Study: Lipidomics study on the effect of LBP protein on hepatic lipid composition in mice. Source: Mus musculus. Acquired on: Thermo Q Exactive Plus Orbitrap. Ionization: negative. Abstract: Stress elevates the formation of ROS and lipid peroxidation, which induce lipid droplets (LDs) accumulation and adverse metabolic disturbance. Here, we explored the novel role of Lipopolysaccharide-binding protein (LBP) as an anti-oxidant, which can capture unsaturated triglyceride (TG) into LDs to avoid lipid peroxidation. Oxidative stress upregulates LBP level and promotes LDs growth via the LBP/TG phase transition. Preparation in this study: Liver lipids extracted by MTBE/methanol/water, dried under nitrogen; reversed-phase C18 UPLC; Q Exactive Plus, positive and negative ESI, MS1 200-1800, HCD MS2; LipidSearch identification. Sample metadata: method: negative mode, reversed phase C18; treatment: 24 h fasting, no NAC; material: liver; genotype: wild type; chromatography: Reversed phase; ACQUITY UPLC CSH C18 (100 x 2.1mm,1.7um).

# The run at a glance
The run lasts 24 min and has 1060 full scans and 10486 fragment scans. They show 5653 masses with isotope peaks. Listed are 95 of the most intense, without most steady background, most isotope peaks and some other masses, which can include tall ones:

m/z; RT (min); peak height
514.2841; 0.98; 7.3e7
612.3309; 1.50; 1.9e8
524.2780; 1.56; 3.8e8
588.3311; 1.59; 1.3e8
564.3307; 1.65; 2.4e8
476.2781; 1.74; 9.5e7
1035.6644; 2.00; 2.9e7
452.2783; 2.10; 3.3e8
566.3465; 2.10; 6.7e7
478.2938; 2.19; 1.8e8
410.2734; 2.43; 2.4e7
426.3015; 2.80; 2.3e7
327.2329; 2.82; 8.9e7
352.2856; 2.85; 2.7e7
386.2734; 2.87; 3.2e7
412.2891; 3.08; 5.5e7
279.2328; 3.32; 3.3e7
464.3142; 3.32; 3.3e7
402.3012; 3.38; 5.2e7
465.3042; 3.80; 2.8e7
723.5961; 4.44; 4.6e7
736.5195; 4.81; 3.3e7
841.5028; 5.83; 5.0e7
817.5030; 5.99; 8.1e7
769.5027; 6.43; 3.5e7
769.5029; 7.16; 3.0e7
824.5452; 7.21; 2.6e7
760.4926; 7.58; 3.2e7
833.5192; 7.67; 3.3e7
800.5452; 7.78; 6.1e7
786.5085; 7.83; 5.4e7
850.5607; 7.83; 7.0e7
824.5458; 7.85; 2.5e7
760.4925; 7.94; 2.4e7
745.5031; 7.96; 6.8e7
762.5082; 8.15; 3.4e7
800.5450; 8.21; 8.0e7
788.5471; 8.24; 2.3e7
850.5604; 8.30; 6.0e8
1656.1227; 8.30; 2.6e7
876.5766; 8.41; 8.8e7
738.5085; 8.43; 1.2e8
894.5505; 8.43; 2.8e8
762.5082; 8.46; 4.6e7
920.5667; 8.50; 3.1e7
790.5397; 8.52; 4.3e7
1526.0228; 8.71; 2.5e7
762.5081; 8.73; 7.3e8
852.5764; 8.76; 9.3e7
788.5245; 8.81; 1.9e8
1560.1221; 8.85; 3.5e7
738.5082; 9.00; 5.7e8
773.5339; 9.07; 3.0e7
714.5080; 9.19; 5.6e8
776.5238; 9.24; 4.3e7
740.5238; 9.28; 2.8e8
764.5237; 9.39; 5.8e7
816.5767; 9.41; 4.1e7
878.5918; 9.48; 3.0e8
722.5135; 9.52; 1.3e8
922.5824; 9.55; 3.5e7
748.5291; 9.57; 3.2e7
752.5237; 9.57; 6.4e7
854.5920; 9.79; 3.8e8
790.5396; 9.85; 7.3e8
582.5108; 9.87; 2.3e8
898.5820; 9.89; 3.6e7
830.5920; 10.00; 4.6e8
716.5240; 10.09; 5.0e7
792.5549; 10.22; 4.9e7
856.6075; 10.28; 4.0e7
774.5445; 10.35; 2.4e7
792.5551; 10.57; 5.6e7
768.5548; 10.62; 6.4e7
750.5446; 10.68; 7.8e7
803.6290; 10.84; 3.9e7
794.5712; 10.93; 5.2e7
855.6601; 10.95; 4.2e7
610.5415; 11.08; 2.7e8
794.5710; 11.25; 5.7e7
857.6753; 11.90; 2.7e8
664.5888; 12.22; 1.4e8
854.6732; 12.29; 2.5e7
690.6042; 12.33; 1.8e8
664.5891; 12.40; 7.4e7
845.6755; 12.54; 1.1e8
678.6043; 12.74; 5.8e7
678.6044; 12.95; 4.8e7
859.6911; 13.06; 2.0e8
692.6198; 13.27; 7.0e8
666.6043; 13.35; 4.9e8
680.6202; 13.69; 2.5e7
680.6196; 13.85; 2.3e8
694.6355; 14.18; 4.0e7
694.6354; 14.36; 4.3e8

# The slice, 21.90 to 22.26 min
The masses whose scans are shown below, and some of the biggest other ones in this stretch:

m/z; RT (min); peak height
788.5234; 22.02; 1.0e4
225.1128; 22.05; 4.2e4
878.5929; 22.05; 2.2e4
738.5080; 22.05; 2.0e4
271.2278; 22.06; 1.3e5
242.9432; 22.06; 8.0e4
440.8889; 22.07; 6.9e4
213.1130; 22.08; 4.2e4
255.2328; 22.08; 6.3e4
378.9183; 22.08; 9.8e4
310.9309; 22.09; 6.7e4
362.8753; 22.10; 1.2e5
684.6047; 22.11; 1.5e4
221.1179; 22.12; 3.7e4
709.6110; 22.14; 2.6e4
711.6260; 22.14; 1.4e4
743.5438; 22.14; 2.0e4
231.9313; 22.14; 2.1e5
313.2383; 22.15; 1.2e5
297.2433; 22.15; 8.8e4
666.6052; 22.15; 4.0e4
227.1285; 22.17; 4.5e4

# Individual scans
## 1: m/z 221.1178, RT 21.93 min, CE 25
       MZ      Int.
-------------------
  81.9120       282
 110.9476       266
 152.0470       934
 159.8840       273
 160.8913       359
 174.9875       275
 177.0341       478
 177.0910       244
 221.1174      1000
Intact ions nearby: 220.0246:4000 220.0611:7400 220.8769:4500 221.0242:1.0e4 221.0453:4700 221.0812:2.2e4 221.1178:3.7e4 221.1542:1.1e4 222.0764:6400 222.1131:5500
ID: Tentative composition C13H17O3-. The spectrum may be mixed.

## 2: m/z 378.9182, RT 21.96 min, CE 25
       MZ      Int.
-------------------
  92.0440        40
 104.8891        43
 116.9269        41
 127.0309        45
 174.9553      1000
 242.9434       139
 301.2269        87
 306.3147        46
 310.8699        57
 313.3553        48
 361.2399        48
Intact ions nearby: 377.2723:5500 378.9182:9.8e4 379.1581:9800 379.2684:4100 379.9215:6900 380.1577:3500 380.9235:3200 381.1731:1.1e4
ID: Likely inorganic or metal-containing ion. Estimated probability 0.80.

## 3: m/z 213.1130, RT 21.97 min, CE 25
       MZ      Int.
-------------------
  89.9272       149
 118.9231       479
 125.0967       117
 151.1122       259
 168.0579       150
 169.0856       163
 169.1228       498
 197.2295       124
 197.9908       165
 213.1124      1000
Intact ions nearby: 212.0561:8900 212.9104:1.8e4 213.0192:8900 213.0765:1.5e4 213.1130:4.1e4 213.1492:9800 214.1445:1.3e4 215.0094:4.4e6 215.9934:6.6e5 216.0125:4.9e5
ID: Mass differences fit CO2 to 169.1228. The spectrum may be mixed.

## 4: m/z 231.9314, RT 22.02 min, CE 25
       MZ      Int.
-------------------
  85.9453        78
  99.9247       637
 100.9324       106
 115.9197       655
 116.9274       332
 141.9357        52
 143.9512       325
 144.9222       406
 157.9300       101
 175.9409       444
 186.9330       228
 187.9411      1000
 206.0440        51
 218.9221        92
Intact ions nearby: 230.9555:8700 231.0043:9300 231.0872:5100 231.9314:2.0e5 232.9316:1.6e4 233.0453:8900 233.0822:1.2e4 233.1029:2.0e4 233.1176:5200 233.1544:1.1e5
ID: Likely inorganic or metal-containing ion. Estimated probability 0.80.

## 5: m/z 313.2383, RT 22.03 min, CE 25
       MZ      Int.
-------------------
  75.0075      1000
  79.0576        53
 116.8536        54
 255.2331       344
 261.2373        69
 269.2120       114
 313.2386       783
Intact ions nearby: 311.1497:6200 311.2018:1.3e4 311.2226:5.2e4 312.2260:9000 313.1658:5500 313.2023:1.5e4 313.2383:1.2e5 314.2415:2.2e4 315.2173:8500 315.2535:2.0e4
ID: Ion C18H33O4-, likely [M-H]- of C18H34O4; structure open.

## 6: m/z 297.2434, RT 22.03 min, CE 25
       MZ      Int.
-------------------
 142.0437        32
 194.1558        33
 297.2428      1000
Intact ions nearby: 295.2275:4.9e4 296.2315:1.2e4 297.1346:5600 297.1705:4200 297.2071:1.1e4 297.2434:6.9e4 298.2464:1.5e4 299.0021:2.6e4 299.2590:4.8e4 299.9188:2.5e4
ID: Tentative composition C18H33O3-. A better scan would help confirm this.

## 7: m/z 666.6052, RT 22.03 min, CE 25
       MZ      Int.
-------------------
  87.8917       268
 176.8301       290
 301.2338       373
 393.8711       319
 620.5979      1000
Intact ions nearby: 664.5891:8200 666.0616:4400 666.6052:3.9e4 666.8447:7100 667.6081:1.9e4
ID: Composition C41H80NO5-; not identified further. Much of the strong signal is not assigned to this ion.

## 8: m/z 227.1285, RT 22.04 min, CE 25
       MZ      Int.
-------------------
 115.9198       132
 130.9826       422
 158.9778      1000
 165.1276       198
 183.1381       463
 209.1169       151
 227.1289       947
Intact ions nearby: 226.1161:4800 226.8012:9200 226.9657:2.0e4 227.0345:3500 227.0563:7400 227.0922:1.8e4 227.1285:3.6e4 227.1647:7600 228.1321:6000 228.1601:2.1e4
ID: Composition C12H19O4-; not identified further. The spectrum may be mixed.

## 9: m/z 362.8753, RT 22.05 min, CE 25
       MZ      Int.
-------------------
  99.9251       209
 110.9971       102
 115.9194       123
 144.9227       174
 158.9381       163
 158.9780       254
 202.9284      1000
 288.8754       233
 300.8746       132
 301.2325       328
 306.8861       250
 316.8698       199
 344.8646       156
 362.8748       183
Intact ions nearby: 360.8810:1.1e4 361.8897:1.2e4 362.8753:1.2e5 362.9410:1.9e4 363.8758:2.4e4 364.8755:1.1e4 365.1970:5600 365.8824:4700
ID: Likely inorganic or metal-containing ion. Estimated probability 0.80.

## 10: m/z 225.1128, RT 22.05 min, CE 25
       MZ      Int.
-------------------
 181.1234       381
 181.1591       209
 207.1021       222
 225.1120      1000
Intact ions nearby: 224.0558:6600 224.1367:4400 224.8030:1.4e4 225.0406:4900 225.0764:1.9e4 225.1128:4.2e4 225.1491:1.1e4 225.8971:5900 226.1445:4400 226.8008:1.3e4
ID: Ion C12H17O4-, likely [M-H]- of C12H18O4; structure open. A better scan would help confirm this. Estimated probability 0.81. The spectrum may be mixed.
Peaks:
  225.1120 C12H17O4- (precursor)
  207.1021 C12H15O3-
  181.1234 C11H17O2-

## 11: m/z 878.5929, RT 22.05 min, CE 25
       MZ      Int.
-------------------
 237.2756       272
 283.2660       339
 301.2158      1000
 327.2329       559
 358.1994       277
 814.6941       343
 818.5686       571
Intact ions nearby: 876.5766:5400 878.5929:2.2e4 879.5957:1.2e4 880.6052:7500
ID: Composition C49H85NO10P-; not identified further.

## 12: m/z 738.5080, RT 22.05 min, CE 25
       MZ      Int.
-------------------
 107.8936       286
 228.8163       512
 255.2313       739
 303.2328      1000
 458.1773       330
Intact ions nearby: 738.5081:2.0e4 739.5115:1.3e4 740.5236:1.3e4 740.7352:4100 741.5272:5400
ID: Likely the lipid PE 36:4 (C41H74NO8P, [M-H]-).

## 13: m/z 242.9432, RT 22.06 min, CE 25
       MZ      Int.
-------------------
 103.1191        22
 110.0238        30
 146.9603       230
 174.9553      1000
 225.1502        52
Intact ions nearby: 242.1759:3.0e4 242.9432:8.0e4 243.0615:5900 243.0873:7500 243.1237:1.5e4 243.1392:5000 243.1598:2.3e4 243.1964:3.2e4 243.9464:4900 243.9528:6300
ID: Likely inorganic or metal-containing ion. A better scan would help confirm this. Estimated probability 0.78. The spectrum may be mixed.

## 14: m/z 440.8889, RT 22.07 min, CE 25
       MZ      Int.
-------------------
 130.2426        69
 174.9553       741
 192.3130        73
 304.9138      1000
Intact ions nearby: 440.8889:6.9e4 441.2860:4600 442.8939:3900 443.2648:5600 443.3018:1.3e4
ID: Likely inorganic or metal-containing ion. Estimated probability 0.80.

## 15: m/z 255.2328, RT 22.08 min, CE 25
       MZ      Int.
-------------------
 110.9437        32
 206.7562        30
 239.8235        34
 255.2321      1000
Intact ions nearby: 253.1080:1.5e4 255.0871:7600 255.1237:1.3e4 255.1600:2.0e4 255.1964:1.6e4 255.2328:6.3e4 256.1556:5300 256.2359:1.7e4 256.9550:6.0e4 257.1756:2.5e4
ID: Tentative composition C16H31O2-. Possibly formed in the source.

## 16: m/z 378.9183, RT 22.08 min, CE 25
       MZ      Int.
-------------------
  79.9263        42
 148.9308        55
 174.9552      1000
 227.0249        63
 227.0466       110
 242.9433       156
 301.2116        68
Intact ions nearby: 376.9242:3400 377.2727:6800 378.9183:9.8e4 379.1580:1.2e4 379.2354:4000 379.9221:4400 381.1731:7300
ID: Likely inorganic or metal-containing ion. Estimated probability 0.65.

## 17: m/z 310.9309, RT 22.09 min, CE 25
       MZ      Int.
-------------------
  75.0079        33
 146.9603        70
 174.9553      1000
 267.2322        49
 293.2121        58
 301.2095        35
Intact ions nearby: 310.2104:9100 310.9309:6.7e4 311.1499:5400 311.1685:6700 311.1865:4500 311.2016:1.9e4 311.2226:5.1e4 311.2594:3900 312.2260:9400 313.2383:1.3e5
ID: Likely inorganic or metal-containing ion. Estimated probability 0.80. The spectrum may be mixed.

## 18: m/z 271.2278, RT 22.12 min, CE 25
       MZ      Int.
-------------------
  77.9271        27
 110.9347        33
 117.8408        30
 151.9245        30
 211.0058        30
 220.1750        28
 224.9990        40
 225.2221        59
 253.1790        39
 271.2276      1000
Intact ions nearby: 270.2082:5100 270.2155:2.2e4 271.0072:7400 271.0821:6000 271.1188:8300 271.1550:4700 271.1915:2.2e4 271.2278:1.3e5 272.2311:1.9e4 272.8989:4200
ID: Tentative composition C16H31O3-.

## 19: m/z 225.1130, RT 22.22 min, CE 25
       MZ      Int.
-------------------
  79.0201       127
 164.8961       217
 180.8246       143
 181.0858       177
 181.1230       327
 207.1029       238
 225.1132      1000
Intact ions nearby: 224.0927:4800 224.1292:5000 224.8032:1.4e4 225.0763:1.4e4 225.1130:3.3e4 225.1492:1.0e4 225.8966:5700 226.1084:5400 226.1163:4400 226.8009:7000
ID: Tentative composition C12H17O4-. A better scan would help confirm this. The spectrum may be mixed.

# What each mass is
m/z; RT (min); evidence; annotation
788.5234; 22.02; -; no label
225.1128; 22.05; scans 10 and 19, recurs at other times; probably C12H18O4 [M-H]- (the spectrum may be mixed) (perhaps background, or a peak's tail)
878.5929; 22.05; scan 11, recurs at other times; probably C49H85NO10P- (perhaps background, or a peak's tail)
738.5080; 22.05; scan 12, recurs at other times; likely PE 36:4, C41H74NO8P [M-H]- (perhaps background, or a peak's tail)
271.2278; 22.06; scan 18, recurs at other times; tentatively C16H31O3- (perhaps background, or a peak's tail)
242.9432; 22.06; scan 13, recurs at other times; probably an inorganic or metal-containing ion (perhaps background, or a peak's tail)
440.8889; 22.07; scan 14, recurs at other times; probably an inorganic or metal-containing ion (perhaps background, or a peak's tail)
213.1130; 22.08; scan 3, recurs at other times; no label (perhaps background, or a peak's tail)
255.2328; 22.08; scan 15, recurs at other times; tentatively C16H31O2- (perhaps background, or a peak's tail)
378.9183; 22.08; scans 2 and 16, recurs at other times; probably an inorganic or metal-containing ion (perhaps background, or a peak's tail)
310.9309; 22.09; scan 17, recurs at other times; probably an inorganic or metal-containing ion (perhaps background, or a peak's tail)
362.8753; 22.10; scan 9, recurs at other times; probably an inorganic or metal-containing ion (perhaps background, or a peak's tail)
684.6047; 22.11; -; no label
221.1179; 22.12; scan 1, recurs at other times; tentatively C13H17O3- (the spectrum may be mixed) (perhaps background, or a peak's tail)
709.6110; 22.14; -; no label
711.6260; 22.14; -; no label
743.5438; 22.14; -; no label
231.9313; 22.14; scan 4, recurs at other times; probably an inorganic or metal-containing ion (perhaps background, or a peak's tail)
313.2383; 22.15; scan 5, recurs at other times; probably C18H34O4 [M-H]- (perhaps background, or a peak's tail)
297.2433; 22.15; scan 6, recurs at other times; tentatively C18H33O3- (perhaps background, or a peak's tail)
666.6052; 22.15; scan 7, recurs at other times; probably C41H80NO5- (the spectrum may be mixed) (perhaps background, or a peak's tail)
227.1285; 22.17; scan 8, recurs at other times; probably C12H19O4- (the spectrum may be mixed) (perhaps background, or a peak's tail)